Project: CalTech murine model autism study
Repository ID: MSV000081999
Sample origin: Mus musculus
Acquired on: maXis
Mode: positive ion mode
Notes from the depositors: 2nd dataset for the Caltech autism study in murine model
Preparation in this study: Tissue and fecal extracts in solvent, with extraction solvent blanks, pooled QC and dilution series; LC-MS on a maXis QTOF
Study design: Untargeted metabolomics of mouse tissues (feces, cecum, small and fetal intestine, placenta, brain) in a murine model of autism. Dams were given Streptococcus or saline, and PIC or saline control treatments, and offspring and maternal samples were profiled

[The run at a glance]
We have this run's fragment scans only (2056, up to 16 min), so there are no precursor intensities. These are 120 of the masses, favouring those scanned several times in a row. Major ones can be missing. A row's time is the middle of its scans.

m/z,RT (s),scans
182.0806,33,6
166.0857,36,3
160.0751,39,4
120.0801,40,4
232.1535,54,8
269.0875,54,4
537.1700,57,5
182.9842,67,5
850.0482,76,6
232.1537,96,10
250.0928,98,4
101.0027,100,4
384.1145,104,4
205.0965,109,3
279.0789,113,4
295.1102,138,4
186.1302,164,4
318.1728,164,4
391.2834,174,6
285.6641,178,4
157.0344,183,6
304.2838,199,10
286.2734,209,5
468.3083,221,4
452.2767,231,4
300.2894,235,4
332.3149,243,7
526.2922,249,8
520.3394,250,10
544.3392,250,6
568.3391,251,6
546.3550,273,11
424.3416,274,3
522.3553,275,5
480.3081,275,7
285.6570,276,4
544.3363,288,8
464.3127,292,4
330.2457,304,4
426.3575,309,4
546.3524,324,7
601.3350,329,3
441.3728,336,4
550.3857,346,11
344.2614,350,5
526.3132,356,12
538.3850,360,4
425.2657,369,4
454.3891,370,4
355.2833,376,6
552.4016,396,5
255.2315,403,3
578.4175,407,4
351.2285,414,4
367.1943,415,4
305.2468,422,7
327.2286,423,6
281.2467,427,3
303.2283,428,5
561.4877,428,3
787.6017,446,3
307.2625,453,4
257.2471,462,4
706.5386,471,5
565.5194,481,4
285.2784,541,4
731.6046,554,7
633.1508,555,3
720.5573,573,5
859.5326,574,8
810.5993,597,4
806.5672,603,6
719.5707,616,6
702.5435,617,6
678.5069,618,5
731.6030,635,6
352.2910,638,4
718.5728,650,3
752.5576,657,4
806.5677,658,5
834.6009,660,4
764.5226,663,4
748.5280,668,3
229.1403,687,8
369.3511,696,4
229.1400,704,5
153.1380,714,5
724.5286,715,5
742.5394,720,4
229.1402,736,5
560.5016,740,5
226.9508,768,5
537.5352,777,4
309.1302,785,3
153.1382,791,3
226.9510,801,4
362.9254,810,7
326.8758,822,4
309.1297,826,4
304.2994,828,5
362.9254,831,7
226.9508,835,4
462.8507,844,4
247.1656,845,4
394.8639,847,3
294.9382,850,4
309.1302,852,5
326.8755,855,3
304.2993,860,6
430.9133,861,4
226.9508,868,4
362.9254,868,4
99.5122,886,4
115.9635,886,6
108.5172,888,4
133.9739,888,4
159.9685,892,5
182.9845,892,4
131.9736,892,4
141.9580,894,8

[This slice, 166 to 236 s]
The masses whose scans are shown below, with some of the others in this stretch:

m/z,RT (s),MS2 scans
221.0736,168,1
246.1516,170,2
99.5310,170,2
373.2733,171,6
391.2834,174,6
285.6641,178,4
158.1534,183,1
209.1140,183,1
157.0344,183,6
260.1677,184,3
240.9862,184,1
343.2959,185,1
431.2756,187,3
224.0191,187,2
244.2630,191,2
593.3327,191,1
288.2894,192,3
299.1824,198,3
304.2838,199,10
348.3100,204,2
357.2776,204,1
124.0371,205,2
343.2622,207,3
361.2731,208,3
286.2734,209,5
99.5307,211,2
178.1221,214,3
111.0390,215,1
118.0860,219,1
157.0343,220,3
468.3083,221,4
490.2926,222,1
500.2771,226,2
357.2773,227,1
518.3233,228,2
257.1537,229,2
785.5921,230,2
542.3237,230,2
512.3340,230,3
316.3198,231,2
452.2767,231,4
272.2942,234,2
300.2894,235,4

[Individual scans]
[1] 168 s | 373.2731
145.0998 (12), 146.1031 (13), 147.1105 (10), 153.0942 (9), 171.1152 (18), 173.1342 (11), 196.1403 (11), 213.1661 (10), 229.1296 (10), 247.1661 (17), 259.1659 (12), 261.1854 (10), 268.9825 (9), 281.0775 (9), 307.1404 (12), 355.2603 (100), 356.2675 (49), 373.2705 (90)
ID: Ion formula C24H37O3+; adduct and structure open.
Fragment ions:
  373.2705: C24H37O3+ (precursor)
  356.2675: C24H36O2+•
  355.2603: C24H35O2+ (loss of H2O)
  171.1152: C13H15+
  145.0998: C11H13+

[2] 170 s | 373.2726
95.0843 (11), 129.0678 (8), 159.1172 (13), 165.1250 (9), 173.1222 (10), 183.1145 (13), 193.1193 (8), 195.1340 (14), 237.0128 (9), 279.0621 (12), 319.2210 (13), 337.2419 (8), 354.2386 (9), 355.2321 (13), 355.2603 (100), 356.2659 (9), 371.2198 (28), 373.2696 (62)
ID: Ion formula probably C24H37O3+.
Fragment ions:
  373.2696: C24H37O3+ (precursor)
  355.2603: C24H35O2+ (loss of H2O)
  95.0843: C7H11+

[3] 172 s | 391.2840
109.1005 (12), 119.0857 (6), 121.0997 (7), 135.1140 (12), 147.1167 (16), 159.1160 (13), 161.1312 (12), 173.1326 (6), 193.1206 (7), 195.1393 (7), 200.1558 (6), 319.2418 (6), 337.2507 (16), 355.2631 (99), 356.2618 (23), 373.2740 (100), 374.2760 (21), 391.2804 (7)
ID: Ion formula C24H39O4+; adduct and structure open. Likely class: Steroids and steroid derivatives.
Fragment ions:
  391.2804: C24H39O4+ (precursor)
  373.2740: C24H37O3+ (loss of H2O)
  355.2631: C24H35O2+ (loss of 2 H2O)
  337.2507: C24H33O+ (loss of 3 H2O)
  319.2418: C24H31+
  193.1206: C12H17O2+
  173.1326: C13H17+
  161.1312: C12H17+
  159.1160: C12H15+
  147.1167: C11H15+
  121.0997: C9H13+
  119.0857: C9H11+
  109.1005: C8H13+

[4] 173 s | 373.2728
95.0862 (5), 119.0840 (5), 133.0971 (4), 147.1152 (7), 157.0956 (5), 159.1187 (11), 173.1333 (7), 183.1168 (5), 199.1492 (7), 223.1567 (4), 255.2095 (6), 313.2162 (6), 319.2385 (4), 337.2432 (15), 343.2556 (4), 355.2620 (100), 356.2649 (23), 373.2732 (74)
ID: Ion formula C24H37O3+; adduct and structure open. Likely class: Steroids and steroid derivatives.
Fragment ions:
  373.2732: C24H37O3+ (precursor)
  355.2620: C24H35O2+ (loss of H2O)
  313.2162: C21H29O2+ (loss of C3H8O)
  255.2095: C19H27+
  183.1168: C14H15+
  147.1152: C11H15+
  119.0840: C9H11+

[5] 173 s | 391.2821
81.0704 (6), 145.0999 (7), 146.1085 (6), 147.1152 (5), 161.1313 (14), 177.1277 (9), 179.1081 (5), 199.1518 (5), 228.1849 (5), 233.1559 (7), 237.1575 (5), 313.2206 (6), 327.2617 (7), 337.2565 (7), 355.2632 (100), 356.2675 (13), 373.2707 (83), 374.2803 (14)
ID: Ion formula C24H39O4+; adduct and structure open. Likely class: Steroids and steroid derivatives.
Fragment ions:
  374.2803: C24H38O3+•
  373.2707: C24H37O3+ (loss of H2O)
  355.2632: C24H35O2+ (loss of 2 H2O)
  161.1313: C12H17+
  147.1152: C11H15+
  145.0999: C11H13+
  81.0704: C6H9+

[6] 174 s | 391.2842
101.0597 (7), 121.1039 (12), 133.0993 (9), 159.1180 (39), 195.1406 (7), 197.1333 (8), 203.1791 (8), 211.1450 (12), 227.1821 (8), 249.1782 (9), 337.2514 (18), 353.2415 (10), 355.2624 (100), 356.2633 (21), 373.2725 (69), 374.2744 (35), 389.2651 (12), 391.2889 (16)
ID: Ion formula C24H39O4+; adduct and structure open. Likely class: Steroids and steroid derivatives.
Chance of each structure for C24H38O4 [M+H]+:
  7alpha-hydroxy-3-oxo-5beta-cholan-24-oate, CC(CCC(=O)O)C1CCC2C3C(O)CC4CC(=O)CCC4(C)C3CCC12C, p=0.26
  3beta-Hydroxy-11-oxo-5beta-cholan-24-oic Acid, CC(CCC(=O)O)C1CCC2C3CCC4CC(O)CCC4(C)C3C(=O)CC12C, p=0.06
  3a,7k-chenodeoxy-cholic-acid, CC(CCC(=O)O)C1CCC2C3C(=O)CC4CC(O)CCC4(C)C3CCC12C, p=0.04
  other, p=0.64
Fragment ions:
  373.2725: C24H37O3+ (loss of H2O)
  355.2624: C24H35O2+ (loss of 2 H2O)
  337.2514: C24H33O+ (loss of 3 H2O)
  203.1791: C15H23+
  101.0597: C5H9O2+

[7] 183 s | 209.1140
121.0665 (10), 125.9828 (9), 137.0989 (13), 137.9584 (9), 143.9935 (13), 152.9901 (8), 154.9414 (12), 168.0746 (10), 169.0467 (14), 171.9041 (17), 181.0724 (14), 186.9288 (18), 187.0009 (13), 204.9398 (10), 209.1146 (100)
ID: Ion formula probably C10H18NaO3+. This ion alone may not settle the call. Some main peaks are unassigned, so the spectrum may be mixed.

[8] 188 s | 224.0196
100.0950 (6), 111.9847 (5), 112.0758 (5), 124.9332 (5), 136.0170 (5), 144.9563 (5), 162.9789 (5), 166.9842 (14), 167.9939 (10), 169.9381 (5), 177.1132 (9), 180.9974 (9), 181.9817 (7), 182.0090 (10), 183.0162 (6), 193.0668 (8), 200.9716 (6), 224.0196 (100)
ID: Ion formula probably C10H10NOS2+.

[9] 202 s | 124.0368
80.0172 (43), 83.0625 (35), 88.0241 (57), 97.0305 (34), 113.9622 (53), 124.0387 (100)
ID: Ion formula probably C4H7NNaO2+. This scan alone may not settle the call.

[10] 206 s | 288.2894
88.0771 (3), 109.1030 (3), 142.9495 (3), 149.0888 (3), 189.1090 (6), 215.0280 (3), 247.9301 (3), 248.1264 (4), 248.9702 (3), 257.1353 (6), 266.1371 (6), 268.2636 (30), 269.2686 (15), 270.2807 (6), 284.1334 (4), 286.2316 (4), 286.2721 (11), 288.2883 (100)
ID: Ion formula C17H38NO2+; adduct and structure open.

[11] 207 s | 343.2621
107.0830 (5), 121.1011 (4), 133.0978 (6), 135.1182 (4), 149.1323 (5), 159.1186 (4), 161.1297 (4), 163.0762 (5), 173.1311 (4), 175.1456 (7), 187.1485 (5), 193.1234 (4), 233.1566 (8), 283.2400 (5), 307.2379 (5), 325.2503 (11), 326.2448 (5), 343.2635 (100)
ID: Ion formula C23H35O2+; adduct and structure open.

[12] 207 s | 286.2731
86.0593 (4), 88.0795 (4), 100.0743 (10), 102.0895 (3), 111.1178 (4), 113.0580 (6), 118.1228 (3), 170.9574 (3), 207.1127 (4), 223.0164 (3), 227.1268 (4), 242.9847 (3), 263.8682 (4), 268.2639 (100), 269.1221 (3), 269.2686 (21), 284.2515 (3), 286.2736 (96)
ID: Ion C17H36NO2+, likely [M+H]+ of C17H35NO2; structure open. This scan alone may not settle the call.
Fragment ions:
  286.2736: C17H36NO2+ (precursor)
  268.2639: C17H34NO+ (loss of H2O)
  100.0743: C5H10NO+

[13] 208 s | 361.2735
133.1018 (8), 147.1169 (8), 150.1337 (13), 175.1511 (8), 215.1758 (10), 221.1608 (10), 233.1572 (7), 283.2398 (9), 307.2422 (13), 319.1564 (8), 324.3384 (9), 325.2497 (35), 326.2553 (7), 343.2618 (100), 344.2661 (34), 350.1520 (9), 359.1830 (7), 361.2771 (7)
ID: Ion formula C23H37O3+; adduct and structure open.
Chance of each structure for C23H36O3 [M+H]+:
  CC(CC(=O)O)C1CCC2C3CC=C4CC(O)CCC4(C)C3CCC12C, p=0.04
  CC12CCC3C(C(=O)CC4CCCCC43C)C1CCC2CCCC(=O)O, p=0.03
  CC12CCC(O)CC1CCC1C2CCC2(C)C1CCC(=O)C21CCCO1, p=0.03
  other, p=0.90
Fragment ions:
  343.2618: C23H35O2+ (loss of H2O)
  325.2497: C23H33O+ (loss of 2 H2O)
  307.2422: C23H31+ (loss of 3 H2O)
  283.2398: C21H31+ (loss of C2H6O3)
  147.1169: C11H15+

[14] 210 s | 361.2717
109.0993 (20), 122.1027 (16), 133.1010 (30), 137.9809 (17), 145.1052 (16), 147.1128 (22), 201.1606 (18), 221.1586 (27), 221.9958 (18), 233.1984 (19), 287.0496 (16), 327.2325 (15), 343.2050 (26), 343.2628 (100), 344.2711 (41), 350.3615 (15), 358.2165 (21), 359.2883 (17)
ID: Ion formula probably C23H37O3+. Some main peaks are unassigned, so the spectrum may be mixed.

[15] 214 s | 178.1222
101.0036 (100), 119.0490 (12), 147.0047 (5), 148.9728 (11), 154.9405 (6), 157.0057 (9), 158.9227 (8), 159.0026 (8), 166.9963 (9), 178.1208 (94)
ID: Ion formula probably C11H16NO+. This scan alone may not settle the call. Some main peaks are unassigned, so the spectrum may be mixed.

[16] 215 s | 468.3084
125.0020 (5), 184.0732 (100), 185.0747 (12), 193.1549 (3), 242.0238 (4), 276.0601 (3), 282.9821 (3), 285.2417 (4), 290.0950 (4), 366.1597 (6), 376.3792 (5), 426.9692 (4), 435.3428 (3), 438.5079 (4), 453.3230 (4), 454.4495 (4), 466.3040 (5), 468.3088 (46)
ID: Ion formula C22H47NO7P+; adduct and structure open. Likely class: Glycerophospholipids.
Fragment ions:
  285.2417: C17H33O3+
  184.0732: C5H15NO4P+

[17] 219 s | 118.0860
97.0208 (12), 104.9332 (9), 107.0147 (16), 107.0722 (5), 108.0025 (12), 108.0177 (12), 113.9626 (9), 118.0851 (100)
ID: Ion formula probably C5H12NO2+.

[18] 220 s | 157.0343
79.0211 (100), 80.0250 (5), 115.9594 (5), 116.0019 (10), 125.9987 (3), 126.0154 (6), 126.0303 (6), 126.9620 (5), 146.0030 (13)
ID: Ion formula probably C4H13O2S2+.
Fragment ions:
  79.0211: C2H7OS+ (loss of C2H6OS)

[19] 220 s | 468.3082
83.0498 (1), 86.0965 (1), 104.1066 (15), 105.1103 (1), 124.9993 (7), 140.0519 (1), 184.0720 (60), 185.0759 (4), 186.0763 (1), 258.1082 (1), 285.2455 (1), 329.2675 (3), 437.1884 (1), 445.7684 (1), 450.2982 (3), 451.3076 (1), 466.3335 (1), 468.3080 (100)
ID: Level 3: LPC 14:0 | C22H46NO7P | [M+H]+. Branching and the place of the chain on the backbone are not determined.
Fragment ions:
  468.3080: C22H47NO7P+ (precursor)
  450.2982: C22H45NO6P+ (loss of H2O)
  329.2675: C19H37O4+
  184.0720: C5H15NO4P+
  124.9993: C2H6O4P+
  104.1066: C5H14NO+

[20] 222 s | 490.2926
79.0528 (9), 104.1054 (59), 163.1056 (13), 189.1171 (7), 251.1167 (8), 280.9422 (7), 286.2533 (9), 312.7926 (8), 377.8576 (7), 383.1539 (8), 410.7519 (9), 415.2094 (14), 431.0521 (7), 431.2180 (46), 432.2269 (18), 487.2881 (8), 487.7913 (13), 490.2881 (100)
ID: Comes out with scan 19, and the two masses fit one molecule, C22H46NO7P, as [M+H]+ there and [M+Na]+ here. So this ion is probably C22H46NNaO7P+.

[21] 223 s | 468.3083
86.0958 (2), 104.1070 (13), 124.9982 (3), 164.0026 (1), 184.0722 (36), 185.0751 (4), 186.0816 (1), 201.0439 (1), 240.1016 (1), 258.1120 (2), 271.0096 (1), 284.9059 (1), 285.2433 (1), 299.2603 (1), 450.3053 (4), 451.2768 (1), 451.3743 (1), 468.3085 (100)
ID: [M+H]+ of LPC 14:0, C22H46NO7P (rule-based lipid annotation).
Fragment ions:
  468.3085: C22H47NO7P+ (precursor)
  184.0722: C5H15NO4P+
  124.9982: C2H6O4P+
  104.1070: C5H14NO+
  86.0958: C5H12N+

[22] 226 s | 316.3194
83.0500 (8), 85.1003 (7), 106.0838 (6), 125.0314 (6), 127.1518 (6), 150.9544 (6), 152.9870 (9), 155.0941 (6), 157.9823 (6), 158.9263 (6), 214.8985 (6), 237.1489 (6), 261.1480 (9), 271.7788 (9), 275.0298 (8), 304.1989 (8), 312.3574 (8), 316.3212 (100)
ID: Ion formula probably C19H42NO2+. This scan alone may not settle the call.

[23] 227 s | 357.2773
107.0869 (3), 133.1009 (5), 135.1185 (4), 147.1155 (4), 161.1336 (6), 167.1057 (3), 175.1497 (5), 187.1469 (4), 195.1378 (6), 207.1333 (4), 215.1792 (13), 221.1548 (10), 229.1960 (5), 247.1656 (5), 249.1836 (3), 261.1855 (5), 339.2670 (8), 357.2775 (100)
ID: Ion formula C24H37O2+; adduct and structure open.

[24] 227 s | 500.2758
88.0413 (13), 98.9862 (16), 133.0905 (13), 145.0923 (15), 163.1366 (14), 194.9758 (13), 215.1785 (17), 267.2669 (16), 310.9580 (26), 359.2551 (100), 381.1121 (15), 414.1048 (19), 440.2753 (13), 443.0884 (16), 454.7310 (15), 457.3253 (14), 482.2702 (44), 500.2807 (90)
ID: Precursor ion composition C25H43NO7P+; no structure assigned.
Fragment ions:
  500.2807: C25H43NO7P+ (precursor)
  359.2551: C23H35O3+
  267.2669: C18H35O+
  215.1785: C16H23+

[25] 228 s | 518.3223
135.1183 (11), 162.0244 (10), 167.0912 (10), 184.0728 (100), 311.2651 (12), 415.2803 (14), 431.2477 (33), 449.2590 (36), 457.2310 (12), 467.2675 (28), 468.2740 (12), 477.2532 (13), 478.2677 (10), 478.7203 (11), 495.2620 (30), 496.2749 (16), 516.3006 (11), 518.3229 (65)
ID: Tentatively the lipid LPC 18:3 (C26H48NO7P, [M+H]+).

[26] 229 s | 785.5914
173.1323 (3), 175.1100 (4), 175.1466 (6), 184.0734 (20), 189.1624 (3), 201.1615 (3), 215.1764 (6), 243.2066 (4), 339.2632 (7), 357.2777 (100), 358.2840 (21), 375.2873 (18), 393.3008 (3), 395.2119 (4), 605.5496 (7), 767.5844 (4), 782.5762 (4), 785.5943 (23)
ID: Ion C48H81O8+, likely [M+H]+ of C48H80O8; structure open.
Fragment ions:
  785.5943: C48H81O8+ (precursor)
  605.5496: C39H73O4+
  375.2873: C24H39O3+
  357.2777: C24H37O2+
  175.1466: C13H19+

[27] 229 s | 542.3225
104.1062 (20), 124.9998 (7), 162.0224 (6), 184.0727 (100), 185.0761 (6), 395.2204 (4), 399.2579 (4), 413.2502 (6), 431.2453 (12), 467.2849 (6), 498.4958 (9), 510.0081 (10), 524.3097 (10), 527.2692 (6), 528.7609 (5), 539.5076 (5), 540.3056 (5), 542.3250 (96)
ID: lysophosphatidylcholine; LPC 20:5; C28H48NO7P; [M+H]+.
Fragment ions:
  542.3250: C28H49NO7P+ (precursor)
  524.3097: C28H47NO6P+ (loss of H2O)
  395.2204: C25H31O4+
  184.0727: C5H15NO4P+
  124.9998: C2H6O4P+
  104.1062: C5H14NO+

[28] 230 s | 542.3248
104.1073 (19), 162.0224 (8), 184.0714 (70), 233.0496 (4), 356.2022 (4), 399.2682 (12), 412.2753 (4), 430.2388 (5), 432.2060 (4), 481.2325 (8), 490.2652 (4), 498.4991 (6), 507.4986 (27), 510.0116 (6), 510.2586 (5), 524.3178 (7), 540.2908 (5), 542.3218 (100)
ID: Level 3: LPC 20:5 | C28H48NO7P | [M+H]+.
Fragment ions:
  542.3218: C28H49NO7P+ (precursor)
  184.0714: C5H15NO4P+
  104.1073: C5H14NO+

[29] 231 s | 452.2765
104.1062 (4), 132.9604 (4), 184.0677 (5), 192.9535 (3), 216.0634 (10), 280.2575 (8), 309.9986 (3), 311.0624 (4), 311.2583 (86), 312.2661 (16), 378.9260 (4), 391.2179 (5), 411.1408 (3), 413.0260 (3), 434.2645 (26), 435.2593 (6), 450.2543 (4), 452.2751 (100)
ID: Ion formula C21H43NO7P+; adduct and structure open. Likely class: Glycerophospholipids.
Fragment ions:
  452.2751: C21H43NO7P+ (precursor)
  434.2645: C21H41NO6P+ (loss of H2O)
  311.2583: C19H35O3+
  104.1062: C5H14NO+

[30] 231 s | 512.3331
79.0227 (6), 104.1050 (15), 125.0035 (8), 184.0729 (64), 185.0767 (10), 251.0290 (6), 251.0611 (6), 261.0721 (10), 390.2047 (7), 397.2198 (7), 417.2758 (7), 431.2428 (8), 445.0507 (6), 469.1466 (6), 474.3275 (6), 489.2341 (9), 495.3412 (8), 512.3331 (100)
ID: Ion formula probably C24H51NO8P+. Likely class: Glycerophospholipids.
Fragment ions:
  512.3331: C24H51NO8P+ (precursor)
  417.2758: C22H42O5P+
  261.0721: C7H18O8P+
  251.0290: C8H12O7P+
  184.0729: C5H15NO4P+

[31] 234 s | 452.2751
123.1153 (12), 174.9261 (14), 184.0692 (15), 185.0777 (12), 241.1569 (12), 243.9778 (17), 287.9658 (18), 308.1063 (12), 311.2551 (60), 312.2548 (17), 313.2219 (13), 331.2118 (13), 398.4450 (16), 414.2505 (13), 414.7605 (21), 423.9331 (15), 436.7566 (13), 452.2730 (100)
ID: Ion formula C21H43NO7P+; adduct and structure open. This scan alone may not settle the call.

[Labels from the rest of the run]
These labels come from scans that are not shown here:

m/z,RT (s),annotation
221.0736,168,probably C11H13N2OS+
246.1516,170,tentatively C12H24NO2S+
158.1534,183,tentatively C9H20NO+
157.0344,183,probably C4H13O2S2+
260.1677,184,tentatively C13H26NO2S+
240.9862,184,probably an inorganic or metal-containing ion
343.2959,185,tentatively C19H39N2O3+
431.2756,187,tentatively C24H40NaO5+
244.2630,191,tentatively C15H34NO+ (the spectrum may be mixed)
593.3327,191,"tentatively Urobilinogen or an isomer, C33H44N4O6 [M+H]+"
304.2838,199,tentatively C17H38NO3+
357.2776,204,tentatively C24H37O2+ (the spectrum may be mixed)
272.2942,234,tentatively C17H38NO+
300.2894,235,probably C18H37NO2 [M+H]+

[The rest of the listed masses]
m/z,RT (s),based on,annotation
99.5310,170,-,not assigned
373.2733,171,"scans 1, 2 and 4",C24H37O3+
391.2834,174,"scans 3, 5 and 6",C24H39O4+
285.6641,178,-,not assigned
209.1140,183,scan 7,tentatively C10H18NaO3+ (the spectrum may be mixed)
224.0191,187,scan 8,tentatively C10H10NOS2+
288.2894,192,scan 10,probably C17H38NO2+
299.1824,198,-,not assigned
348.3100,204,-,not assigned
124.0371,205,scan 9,tentatively C4H7NNaO2+
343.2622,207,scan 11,probably C23H35O2+
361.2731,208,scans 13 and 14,C23H37O3+
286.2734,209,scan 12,probably C17H35NO2 [M+H]+
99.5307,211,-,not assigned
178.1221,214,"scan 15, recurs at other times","tentatively C11H16NO+ (the spectrum may be mixed) (perhaps background, or a peak's tail)"
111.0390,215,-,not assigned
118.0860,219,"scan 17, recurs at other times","tentatively C5H12NO2+ (perhaps background, or a peak's tail)"
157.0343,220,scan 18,tentatively C4H13O2S2+
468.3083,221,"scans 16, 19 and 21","LPC 14:0, C22H46NO7P [M+H]+"
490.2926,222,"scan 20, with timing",probably [M+Na]+ of the molecule that gives 468.3083 (LPC 14:0)
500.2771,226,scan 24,C25H43NO7P+
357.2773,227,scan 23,probably C24H37O2+
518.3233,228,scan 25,"tentatively LPC 18:3, C26H48NO7P [M+H]+"
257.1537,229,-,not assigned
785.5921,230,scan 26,probably C48H80O8 [M+H]+
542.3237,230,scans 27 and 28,"LPC 20:5, C28H48NO7P [M+H]+"
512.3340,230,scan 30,tentatively C24H51NO8P+
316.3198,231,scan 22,tentatively C19H42NO2+
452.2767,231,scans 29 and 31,C21H43NO7P+

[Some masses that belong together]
- At 221 s, 2 masses probably come from one molecule, LPC 14:0 (C22H46NO7P): 468.3083 [M+H]+ and 490.2926 [M+Na]+.